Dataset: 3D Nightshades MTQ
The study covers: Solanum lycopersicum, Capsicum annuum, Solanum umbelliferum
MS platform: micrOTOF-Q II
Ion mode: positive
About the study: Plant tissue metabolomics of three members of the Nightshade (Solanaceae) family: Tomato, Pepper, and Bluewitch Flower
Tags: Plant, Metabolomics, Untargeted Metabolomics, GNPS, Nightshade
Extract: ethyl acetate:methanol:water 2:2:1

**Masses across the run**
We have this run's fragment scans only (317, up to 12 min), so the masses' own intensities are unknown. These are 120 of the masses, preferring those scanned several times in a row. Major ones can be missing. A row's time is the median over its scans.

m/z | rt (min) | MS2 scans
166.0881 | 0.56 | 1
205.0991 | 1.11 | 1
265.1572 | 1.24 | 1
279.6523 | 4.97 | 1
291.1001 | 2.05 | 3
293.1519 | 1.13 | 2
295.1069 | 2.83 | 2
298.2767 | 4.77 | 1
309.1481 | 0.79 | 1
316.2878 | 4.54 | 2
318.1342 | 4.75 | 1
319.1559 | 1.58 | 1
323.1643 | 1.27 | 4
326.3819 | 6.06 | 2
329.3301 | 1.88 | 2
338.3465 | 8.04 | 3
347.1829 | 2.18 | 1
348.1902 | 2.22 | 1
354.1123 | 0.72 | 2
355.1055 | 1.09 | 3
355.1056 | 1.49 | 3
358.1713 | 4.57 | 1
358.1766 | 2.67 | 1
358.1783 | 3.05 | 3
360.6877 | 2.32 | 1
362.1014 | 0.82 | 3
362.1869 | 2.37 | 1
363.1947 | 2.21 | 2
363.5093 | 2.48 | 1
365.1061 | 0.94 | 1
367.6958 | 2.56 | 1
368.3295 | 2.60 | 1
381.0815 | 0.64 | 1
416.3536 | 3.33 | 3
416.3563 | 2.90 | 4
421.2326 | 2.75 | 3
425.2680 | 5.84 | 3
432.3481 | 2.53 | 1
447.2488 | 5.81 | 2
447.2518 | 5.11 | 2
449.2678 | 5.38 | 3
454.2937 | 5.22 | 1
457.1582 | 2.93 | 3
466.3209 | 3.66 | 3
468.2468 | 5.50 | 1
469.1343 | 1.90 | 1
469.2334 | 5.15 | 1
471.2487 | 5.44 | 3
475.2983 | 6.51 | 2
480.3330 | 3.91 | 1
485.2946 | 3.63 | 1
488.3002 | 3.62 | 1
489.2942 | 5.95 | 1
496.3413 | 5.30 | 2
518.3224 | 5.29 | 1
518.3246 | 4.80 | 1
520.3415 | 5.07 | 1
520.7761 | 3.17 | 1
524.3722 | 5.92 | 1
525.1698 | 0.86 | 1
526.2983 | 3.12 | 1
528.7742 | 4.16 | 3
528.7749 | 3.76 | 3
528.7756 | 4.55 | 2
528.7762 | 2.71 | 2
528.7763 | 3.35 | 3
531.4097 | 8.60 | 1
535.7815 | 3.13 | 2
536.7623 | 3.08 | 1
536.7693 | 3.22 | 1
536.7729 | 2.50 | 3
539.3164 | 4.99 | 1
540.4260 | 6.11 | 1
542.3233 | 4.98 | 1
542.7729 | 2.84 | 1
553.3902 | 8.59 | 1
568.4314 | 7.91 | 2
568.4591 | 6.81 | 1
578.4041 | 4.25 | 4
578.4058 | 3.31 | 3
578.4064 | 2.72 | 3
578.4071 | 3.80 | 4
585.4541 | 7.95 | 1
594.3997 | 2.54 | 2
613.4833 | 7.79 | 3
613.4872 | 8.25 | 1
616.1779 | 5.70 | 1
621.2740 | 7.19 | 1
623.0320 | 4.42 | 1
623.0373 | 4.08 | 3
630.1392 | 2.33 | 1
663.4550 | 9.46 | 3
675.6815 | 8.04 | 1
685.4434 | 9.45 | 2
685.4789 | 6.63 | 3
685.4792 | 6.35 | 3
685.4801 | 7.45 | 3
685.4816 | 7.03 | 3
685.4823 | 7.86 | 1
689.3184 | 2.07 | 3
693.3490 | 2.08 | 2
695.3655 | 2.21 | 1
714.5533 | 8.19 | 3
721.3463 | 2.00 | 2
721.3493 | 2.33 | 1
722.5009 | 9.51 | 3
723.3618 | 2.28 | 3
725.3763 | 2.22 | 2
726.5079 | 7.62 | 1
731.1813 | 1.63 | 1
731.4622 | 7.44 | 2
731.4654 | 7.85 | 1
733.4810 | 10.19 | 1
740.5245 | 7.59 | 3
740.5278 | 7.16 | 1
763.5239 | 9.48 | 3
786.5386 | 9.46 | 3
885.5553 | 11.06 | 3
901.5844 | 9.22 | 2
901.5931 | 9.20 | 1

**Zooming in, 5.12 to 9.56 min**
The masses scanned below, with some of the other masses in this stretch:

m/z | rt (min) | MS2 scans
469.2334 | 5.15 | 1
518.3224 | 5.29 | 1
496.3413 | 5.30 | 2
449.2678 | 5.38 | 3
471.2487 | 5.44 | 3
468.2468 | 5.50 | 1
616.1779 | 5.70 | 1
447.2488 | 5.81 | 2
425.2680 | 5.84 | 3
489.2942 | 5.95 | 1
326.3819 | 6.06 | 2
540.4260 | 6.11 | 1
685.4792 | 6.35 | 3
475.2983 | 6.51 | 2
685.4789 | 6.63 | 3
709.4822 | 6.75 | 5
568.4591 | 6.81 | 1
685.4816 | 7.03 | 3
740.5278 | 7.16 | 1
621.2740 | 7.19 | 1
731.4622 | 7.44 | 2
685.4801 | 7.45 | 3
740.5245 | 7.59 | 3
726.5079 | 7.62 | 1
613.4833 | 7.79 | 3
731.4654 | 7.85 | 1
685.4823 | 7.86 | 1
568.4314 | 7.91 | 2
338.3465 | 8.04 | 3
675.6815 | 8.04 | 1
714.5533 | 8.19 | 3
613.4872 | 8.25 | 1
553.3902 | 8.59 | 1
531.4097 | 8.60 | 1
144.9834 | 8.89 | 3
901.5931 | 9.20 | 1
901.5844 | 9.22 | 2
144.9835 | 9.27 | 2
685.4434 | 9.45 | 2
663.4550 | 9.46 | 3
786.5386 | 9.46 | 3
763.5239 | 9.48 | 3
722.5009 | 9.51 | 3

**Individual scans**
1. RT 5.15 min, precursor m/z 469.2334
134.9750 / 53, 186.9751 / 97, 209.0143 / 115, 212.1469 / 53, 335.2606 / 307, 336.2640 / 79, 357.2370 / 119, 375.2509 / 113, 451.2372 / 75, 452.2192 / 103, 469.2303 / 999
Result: C22H39NaO7P+; most likely C22H39O7P as [M+Na]+. No structure assigned. (p = 0.91). Likely class: Glycerophospholipids. Another ion of the same compound would help confirm this.
Annotated peaks: 186.9751 C4H5NaO5P+ | 335.2606 C21H35O3+ | 375.2509 C21H36NaO4+ (CH3O3P lost) | 469.2303 C22H39NaO7P+ precursor

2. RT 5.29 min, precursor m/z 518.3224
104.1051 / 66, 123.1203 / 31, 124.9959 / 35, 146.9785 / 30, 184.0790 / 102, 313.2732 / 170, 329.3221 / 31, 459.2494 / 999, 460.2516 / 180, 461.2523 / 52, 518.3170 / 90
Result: Lipid LPC 16:0 (C24H50NO7P, [M+Na]+); chains and positions are not fixed. (p = 0.92).
Annotated peaks: 313.2732 C19H37O3+ | 459.2494 C21H41NaO7P+ (C3H9N lost) | 518.3170 C24H50NNaO7P+ precursor

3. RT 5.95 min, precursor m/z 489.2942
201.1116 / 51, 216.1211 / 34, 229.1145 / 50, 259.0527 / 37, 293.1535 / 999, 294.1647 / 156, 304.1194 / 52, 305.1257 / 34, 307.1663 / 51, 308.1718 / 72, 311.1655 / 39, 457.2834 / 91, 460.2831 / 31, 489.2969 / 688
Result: C30H42NaO4+; most likely C30H42O4 as [M+Na]+. No structure assigned. This scan alone may not settle the call. (p = 0.79)

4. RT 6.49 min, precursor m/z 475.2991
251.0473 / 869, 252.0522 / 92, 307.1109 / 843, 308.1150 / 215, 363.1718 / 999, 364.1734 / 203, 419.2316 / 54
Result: C28H44O4P+; most likely C28H43O4P as [M+H]+. No structure assigned. (p = 0.90). Likely class: Organic phosphoric acids and derivatives.
Annotated peaks: 307.1109 C16H20O4P+ | 363.1718 C20H28O4P+ | 419.2316 C24H36O4P+ (C4H8 lost)

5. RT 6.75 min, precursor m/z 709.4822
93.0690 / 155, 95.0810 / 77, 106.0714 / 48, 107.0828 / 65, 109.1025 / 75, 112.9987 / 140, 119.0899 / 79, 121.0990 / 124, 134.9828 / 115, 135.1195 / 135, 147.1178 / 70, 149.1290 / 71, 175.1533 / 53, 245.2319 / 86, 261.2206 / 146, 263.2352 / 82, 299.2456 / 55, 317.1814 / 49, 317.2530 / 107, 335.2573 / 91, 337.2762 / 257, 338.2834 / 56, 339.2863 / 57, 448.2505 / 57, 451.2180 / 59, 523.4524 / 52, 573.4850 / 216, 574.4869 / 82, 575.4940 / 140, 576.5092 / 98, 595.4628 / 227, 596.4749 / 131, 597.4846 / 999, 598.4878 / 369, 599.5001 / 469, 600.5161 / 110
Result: Ion formula probably C40H70O8P+. (p = 0.71).
Annotated peaks: 93.0690 C7H9+ | 109.1025 C8H13+ | 112.9987 CH6O4P+ | 134.9828 C3H4O4P+ | 147.1178 C11H15+ | 261.2206 C18H29O+ | 263.2352 C18H31O+ | 335.2573 C21H35O3+ | 337.2762 C21H37O3+ | 339.2863 C21H39O3+

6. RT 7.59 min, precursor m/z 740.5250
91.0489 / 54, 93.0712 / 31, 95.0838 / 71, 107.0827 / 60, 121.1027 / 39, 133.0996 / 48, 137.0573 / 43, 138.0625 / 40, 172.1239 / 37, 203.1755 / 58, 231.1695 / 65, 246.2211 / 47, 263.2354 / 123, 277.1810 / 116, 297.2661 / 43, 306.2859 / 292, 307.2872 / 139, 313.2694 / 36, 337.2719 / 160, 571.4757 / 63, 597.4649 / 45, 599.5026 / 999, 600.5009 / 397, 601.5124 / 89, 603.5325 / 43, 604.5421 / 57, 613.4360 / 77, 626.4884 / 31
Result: C41H75NO8P+; most likely C41H74NO8P as [M+H]+. No structure assigned. (p = 0.93). Likely class: Glycerophospholipids.
Annotated peaks: 95.0838 C7H11+ | 133.0996 C10H13+ | 246.2211 C17H28N+ | 263.2354 C18H31O+ | 277.1810 C17H25O3+ | 337.2719 C21H37O3+ | 571.4757 C37H63O4+ | 597.4649 C35H66O5P+ | 599.5026 C39H67O4+ | 600.5009 C38H66NO4+ | 613.4360 C38H62O4P+

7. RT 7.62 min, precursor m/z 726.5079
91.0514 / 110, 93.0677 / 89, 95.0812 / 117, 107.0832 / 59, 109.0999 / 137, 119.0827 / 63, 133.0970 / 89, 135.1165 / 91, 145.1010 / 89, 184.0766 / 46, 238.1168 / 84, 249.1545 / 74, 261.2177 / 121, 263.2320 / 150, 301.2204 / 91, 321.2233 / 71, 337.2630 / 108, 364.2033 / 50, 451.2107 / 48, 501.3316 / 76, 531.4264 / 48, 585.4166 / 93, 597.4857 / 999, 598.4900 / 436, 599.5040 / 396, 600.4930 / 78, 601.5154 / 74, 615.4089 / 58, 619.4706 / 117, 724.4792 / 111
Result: Ion formula probably C40H73NO8P+.

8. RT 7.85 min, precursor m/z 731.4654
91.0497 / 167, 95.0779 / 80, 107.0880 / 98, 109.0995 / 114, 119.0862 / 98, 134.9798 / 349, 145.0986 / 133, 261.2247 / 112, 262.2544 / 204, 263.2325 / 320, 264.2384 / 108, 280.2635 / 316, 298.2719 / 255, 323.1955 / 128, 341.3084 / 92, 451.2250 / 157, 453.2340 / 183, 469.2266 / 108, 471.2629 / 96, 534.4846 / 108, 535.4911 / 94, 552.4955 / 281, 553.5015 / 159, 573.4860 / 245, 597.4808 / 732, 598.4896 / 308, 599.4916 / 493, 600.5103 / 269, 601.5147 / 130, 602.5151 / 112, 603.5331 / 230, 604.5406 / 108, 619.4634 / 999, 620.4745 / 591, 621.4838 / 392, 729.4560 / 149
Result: Ion formula probably C42H68O8P+. (p = 0.54).
Annotated peaks: 109.0995 C8H13+ | 119.0862 C9H11+ | 341.3084 C21H41O3+ | 451.2250 C24H36O6P+ | 471.2629 C28H40O4P+ | 535.4911 C38H63O+ | 553.5015 C38H65O2+
Ranked candidates for C42H67O8P [M+H]+: CCC=CCC=CCC=CCC=CCC=CCCCC(=O)OC(COC(=O)CCCCCCCC=CCC=CCC=CCC)COP(=O)(O)OC, p=0.15 | CCC=CCC=CCC=CCC=CCC=CCCCCCC(=O)OC(COC(=O)CCCCCC=CCC=CCC=CCC)COP(=O)(O)OC, p=0.10 | CCC=CCC=CCC=CCC=CCCCCCCC(=O)OC(COC(=O)CCCCC=CCC=CCC=CCC=CCC)COP(=O)(O)OC, p=0.08 | not listed, p=0.67

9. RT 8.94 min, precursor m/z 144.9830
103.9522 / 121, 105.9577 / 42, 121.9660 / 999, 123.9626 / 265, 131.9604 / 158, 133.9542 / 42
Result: Reads as inorganic or metal-containing ion. This scan alone may not settle the call. (p = 0.65)

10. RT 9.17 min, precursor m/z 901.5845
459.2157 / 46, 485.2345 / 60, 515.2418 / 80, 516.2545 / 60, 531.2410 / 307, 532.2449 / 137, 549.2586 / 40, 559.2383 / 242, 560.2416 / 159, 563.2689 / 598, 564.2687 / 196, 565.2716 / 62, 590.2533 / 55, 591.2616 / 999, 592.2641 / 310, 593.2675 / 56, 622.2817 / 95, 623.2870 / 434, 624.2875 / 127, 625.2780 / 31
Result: Ion formula probably C56H77N4O6+. This scan alone may not settle the call. (p = 0.72).
Annotated peaks: 531.2410 C33H31N4O3+ | 559.2383 C34H31N4O4+ | 560.2416 C36H34NO5+ | 563.2689 C34H35N4O4+ | 564.2687 C36H38NO5+ | 590.2533 C37H36NO6+ | 591.2616 C35H35N4O5+ | 623.2870 C36H39N4O6+
Ranked candidates for C56H76N4O6 [M+H]+: C=CC1=C(C)C2=NC1=CC1=NC(=CC3=C(C)C4=C(O)C(OC)(C(=O)OC)C(=C5NC(=C2)C(C)C5CCC(=O)OCC=C(C)CCCC(C)CCCC(C)CCCC(C)C)C4=N3)C(CC)=C1C, p=0.12 | not listed, p=0.88

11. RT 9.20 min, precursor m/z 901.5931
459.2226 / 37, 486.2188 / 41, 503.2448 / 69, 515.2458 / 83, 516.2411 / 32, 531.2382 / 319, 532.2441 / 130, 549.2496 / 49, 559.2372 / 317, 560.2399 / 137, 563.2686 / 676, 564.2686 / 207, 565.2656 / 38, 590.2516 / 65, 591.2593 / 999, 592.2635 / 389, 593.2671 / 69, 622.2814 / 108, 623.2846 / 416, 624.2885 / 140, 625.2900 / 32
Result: Ion formula probably C56H77N4O6+. This scan alone may not settle the call. (p = 0.72).
Annotated peaks: 531.2382 C33H31N4O3+ | 549.2496 C33H33N4O4+ | 559.2372 C34H31N4O4+ | 563.2686 C34H35N4O4+ | 564.2686 C36H38NO5+ | 590.2516 C37H36NO6+ | 591.2593 C35H35N4O5+ | 623.2846 C36H39N4O6+
Ranked candidates for C56H76N4O6 [M+H]+: C=CC1=C(C)C2=NC1=CC1=NC(=CC3=C(C)C4=C(O)C(OC)(C(=O)OC)C(=C5NC(=C2)C(C)C5CCC(=O)OCC=C(C)CCCC(C)CCCC(C)CCCC(C)C)C4=N3)C(CC)=C1C, p=0.12 | not listed, p=0.88

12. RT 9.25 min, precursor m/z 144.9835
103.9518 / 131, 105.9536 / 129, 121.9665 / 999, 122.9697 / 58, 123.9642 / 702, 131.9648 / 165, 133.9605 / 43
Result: Ion formula probably C5H2N2NaS+. The call may need more than this one scan. Much of the strong signal is not assigned to this ion.

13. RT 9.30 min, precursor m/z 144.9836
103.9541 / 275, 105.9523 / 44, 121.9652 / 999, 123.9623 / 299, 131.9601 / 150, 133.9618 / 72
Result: Reads as inorganic or metal-containing ion. This scan alone may not settle the call. (p = 0.54)

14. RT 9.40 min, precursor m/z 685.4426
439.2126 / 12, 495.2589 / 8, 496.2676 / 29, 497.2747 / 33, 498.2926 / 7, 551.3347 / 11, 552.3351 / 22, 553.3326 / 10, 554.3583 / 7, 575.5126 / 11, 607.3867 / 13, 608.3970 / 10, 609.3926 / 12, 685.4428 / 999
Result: [M+Na]+ of C42H63O4P, probably Tris(2,4-di-tert-butylphenyl)phosphate, CC(C)(C)c1ccc(OP(=O)(Oc2ccc(C(C)(C)C)cc2C(C)(C)C)Oc2ccc(C(C)(C)C)cc2C(C)(C)C)c(C(C)(C)C)c1. (p = 0.74). Likely class: Organic phosphoric acids and derivatives. Another ion of the same compound would help confirm this.
Annotated peaks: 495.2589 C28H41NaO4P+ | 497.2747 C28H43NaO4P+ | 551.3347 C34H48O4P+ | 607.3867 C36H57NaO4P+ (C6H6 lost) | 685.4428 C42H63NaO4P+ precursor

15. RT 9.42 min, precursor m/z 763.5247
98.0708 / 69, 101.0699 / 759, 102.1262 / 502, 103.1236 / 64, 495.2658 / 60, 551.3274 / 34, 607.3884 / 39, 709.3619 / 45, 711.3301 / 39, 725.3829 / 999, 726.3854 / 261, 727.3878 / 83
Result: Ion formula probably C42H77NaO8P+. Another ion of the same compound would help confirm this. Much of the strong signal is not assigned to this ion.

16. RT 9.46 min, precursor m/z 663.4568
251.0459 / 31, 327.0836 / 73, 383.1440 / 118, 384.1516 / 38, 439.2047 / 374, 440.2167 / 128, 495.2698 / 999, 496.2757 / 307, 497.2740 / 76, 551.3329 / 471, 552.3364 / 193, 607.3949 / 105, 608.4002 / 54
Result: [M+H]+ of C42H63O4P, probably Tris(2,4-di-tert-butylphenyl)phosphate, CC(C)(C)c1ccc(OP(=O)(Oc2ccc(C(C)(C)C)cc2C(C)(C)C)Oc2ccc(C(C)(C)C)cc2C(C)(C)C)c(C(C)(C)C)c1. (p = 0.83). Likely class: Organic phosphoric acids and derivatives.
Annotated peaks: 383.1440 C22H24O4P+ | 439.2047 C26H32O4P+ | 495.2698 C30H40O4P+ | 551.3329 C34H48O4P+ | 607.3949 C38H56O4P+ (C4H8 lost)
Ranked candidates for C42H63O4P [M+H]+: Tris(2,4-di-tert-butylphenyl)phosphate, CC(C)(C)c1ccc(OP(=O)(Oc2ccc(C(C)(C)C)cc2C(C)(C)C)Oc2ccc(C(C)(C)C)cc2C(C)(C)C)c(C(C)(C)C)c1, p=0.83 | not listed, p=0.17

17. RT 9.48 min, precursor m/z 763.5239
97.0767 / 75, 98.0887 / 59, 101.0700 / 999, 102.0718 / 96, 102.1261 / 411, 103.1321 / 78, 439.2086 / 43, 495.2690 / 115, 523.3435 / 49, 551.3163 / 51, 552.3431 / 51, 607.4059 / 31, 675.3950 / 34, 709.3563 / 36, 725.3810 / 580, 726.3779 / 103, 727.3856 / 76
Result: Ion formula probably C42H77NaO8P+. Another ion of the same compound would help confirm this. Much of the strong signal is not assigned to this ion.

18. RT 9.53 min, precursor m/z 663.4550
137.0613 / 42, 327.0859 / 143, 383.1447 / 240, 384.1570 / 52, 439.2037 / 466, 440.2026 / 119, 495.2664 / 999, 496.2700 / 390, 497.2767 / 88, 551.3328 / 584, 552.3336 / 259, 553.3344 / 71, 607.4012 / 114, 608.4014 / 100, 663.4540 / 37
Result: [M+H]+ of C42H63O4P, probably Tris(2,4-di-tert-butylphenyl)phosphate, CC(C)(C)c1ccc(OP(=O)(Oc2ccc(C(C)(C)C)cc2C(C)(C)C)Oc2ccc(C(C)(C)C)cc2C(C)(C)C)c(C(C)(C)C)c1. (p = 0.83). Likely class: Organic phosphoric acids and derivatives.
Annotated peaks: 383.1447 C22H24O4P+ | 439.2037 C26H32O4P+ | 495.2664 C30H40O4P+ | 497.2767 C30H42O4P+ | 551.3328 C34H48O4P+ | 663.4540 C42H64O4P+ precursor
Ranked candidates for C42H63O4P [M+H]+: Tris(2,4-di-tert-butylphenyl)phosphate, CC(C)(C)c1ccc(OP(=O)(Oc2ccc(C(C)(C)C)cc2C(C)(C)C)Oc2ccc(C(C)(C)C)cc2C(C)(C)C)c(C(C)(C)C)c1, p=0.83 | not listed, p=0.17

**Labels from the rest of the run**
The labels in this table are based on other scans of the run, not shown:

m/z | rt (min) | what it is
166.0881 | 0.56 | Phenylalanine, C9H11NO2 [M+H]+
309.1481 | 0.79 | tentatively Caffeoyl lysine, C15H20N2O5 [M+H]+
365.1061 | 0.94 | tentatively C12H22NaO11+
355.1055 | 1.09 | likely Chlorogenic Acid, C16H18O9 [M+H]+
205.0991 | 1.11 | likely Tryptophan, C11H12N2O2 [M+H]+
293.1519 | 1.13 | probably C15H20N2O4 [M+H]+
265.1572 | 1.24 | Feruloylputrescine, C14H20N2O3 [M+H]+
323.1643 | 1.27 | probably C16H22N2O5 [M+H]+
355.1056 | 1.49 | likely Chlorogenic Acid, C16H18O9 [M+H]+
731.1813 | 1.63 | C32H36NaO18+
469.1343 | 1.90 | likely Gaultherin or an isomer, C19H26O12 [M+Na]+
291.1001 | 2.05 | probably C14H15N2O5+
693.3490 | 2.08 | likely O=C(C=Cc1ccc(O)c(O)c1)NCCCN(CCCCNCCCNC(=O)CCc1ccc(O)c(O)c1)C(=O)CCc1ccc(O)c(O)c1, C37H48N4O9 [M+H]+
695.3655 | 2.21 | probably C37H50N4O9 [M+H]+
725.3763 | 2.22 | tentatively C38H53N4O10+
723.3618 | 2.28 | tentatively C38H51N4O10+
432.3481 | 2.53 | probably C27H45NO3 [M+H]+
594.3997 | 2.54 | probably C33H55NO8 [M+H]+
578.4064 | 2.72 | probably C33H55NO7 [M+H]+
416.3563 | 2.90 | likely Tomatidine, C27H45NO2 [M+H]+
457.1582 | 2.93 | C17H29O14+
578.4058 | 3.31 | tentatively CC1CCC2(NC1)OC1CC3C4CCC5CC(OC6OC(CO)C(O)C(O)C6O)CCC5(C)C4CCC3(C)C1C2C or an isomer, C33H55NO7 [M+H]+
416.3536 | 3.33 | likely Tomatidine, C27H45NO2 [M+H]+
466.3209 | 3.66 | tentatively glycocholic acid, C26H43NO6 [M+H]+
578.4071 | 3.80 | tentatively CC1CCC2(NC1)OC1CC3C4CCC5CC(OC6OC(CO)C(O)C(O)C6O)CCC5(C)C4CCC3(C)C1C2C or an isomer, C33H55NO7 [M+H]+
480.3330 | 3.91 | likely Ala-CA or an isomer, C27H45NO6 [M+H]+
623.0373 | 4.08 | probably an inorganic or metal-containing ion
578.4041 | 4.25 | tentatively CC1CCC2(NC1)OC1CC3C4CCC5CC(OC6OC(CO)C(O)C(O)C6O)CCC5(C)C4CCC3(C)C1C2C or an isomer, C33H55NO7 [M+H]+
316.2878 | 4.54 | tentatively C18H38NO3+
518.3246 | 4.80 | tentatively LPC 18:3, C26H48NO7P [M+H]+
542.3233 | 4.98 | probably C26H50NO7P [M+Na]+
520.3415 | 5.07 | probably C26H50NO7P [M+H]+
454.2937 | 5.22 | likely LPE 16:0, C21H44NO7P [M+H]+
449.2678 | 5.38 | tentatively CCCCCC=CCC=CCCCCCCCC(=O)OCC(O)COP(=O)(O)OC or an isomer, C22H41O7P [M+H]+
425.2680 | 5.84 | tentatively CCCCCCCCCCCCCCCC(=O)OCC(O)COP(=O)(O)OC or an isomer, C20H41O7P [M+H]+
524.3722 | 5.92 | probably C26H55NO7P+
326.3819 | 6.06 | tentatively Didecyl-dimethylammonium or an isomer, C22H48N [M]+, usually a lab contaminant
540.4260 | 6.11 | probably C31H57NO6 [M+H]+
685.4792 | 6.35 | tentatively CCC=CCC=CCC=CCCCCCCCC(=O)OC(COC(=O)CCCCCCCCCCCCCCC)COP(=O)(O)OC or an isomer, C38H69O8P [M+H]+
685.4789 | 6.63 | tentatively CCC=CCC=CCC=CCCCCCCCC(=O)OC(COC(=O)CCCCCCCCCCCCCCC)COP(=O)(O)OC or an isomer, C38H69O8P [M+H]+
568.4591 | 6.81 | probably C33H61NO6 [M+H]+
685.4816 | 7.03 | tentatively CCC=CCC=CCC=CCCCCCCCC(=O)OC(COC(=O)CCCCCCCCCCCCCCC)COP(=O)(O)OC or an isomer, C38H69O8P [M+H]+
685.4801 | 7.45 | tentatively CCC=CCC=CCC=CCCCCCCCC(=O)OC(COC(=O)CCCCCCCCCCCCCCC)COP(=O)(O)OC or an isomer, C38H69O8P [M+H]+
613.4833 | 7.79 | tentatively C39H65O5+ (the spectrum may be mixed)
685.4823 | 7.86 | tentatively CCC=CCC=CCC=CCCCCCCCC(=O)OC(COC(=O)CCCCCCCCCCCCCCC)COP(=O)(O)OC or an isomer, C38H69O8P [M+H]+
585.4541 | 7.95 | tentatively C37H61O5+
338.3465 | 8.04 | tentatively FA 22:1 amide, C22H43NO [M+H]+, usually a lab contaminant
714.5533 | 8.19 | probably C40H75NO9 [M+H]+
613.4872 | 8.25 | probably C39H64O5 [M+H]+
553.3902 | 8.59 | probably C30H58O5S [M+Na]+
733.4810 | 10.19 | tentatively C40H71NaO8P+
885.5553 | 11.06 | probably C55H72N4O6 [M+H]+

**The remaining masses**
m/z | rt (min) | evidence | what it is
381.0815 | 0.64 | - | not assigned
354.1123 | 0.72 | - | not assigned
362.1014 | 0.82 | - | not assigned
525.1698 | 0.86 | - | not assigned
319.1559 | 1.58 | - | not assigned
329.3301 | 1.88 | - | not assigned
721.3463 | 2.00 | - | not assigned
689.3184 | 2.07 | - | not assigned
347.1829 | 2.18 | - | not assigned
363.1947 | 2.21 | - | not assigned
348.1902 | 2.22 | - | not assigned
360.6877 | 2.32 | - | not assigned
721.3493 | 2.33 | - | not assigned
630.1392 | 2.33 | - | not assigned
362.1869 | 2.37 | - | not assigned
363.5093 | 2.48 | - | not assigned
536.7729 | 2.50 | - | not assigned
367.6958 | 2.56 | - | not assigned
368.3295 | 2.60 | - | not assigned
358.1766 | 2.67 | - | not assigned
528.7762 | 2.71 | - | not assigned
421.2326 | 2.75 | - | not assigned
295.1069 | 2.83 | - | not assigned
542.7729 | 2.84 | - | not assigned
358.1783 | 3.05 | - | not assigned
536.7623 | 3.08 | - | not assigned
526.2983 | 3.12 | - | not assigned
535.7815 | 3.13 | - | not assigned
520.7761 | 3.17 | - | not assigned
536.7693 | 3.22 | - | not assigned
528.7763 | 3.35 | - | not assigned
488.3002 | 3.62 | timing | probably [M+Na]+ of the molecule that gives 466.3209 (tentatively glycocholic acid)
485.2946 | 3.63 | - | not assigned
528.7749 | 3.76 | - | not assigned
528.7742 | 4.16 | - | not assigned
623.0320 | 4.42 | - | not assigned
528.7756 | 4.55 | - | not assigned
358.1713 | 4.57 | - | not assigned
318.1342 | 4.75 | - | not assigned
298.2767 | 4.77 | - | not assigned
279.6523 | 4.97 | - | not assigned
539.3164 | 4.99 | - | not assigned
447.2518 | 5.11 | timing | probably [M+H]+ of the molecule that gives 469.2334 (C22H39O7P)
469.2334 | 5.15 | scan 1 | probably C22H39O7P [M+Na]+
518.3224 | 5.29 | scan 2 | LPC 16:0, C24H50NO7P [M+Na]+
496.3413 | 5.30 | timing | probably [M+H]+ of the molecule that gives 518.3224 (LPC 16:0)
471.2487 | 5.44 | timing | probably [M+Na]+ of the molecule that gives 449.2678 (tentatively CCCCCC=CCC=CCCCCCCCC(=O)OCC(O)COP(=O)(O)OC or an isomer)
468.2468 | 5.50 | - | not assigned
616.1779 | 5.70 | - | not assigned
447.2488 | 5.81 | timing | probably [M+Na]+ of the molecule that gives 425.2680 (tentatively CCCCCCCCCCCCCCCC(=O)OCC(O)COP(=O)(O)OC or an isomer)
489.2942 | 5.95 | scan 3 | probably C30H42O4 [M+Na]+
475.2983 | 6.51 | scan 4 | probably C28H43O4P [M+H]+
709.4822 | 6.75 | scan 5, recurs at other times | tentatively C40H70O8P+ (perhaps background, or a peak's tail)
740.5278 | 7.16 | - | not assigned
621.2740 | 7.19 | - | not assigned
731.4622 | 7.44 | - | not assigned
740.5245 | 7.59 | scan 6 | probably C41H74NO8P [M+H]+
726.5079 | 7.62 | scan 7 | tentatively C40H73NO8P+
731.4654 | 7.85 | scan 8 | tentatively C42H68O8P+
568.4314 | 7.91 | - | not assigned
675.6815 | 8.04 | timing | probably [2M+H]+ of the molecule that gives 338.3465 (tentatively FA 22:1 amide), usually a lab contaminant
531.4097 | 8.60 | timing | probably [M+H]+ of the molecule that gives 553.3902 (C30H58O5S)
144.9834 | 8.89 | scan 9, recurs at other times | probably an inorganic or metal-containing ion (perhaps background, or a peak's tail)
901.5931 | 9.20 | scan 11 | tentatively C56H77N4O6+
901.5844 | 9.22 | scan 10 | tentatively C56H77N4O6+
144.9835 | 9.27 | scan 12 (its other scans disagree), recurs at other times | tentatively C5H2N2NaS+ (the spectrum may be mixed) (perhaps background, or a peak's tail)
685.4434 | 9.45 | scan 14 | likely Tris(2,4-di-tert-butylphenyl)phosphate, C42H63O4P [M+Na]+, usually a lab contaminant
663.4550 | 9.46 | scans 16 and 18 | likely Tris(2,4-di-tert-butylphenyl)phosphate, C42H63O4P [M+H]+, usually a lab contaminant
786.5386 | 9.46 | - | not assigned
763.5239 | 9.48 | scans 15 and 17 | tentatively C42H77NaO8P+ (the spectrum may be mixed)
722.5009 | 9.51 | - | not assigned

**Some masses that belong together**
- At 3.66 min, 2 masses probably come from one molecule, tentatively glycocholic acid (C26H43NO6): 466.3209 [M+H]+ and 488.3002 [M+Na]+.
- At 5.15 min, 2 masses probably come from one molecule, C22H39O7P: 469.2334 [M+Na]+ and 447.2518 [M+H]+.
- At 5.29 min, 2 masses probably come from one molecule, LPC 16:0 (C24H50NO7P): 518.3224 [M+Na]+ and 496.3413 [M+H]+.
- At 5.38 min, 2 masses probably come from one molecule, tentatively CCCCCC=CCC=CCCCCCCCC(=O)OCC(O)COP(=O)(O)OC or an isomer (C22H41O7P): 449.2678 [M+H]+ and 471.2487 [M+Na]+.
- At 5.84 min, 2 masses probably come from one molecule, tentatively CCCCCCCCCCCCCCCC(=O)OCC(O)COP(=O)(O)OC or an isomer (C20H41O7P): 425.2680 [M+H]+ and 447.2488 [M+Na]+.
- At 8.04 min, 2 masses probably come from one molecule, tentatively FA 22:1 amide (C22H43NO), usually a lab contaminant: 338.3465 [M+H]+ and 675.6815 [2M+H]+.
- At 8.59 min, 2 masses probably come from one molecule, C30H58O5S: 553.3902 [M+Na]+ and 531.4097 [M+H]+.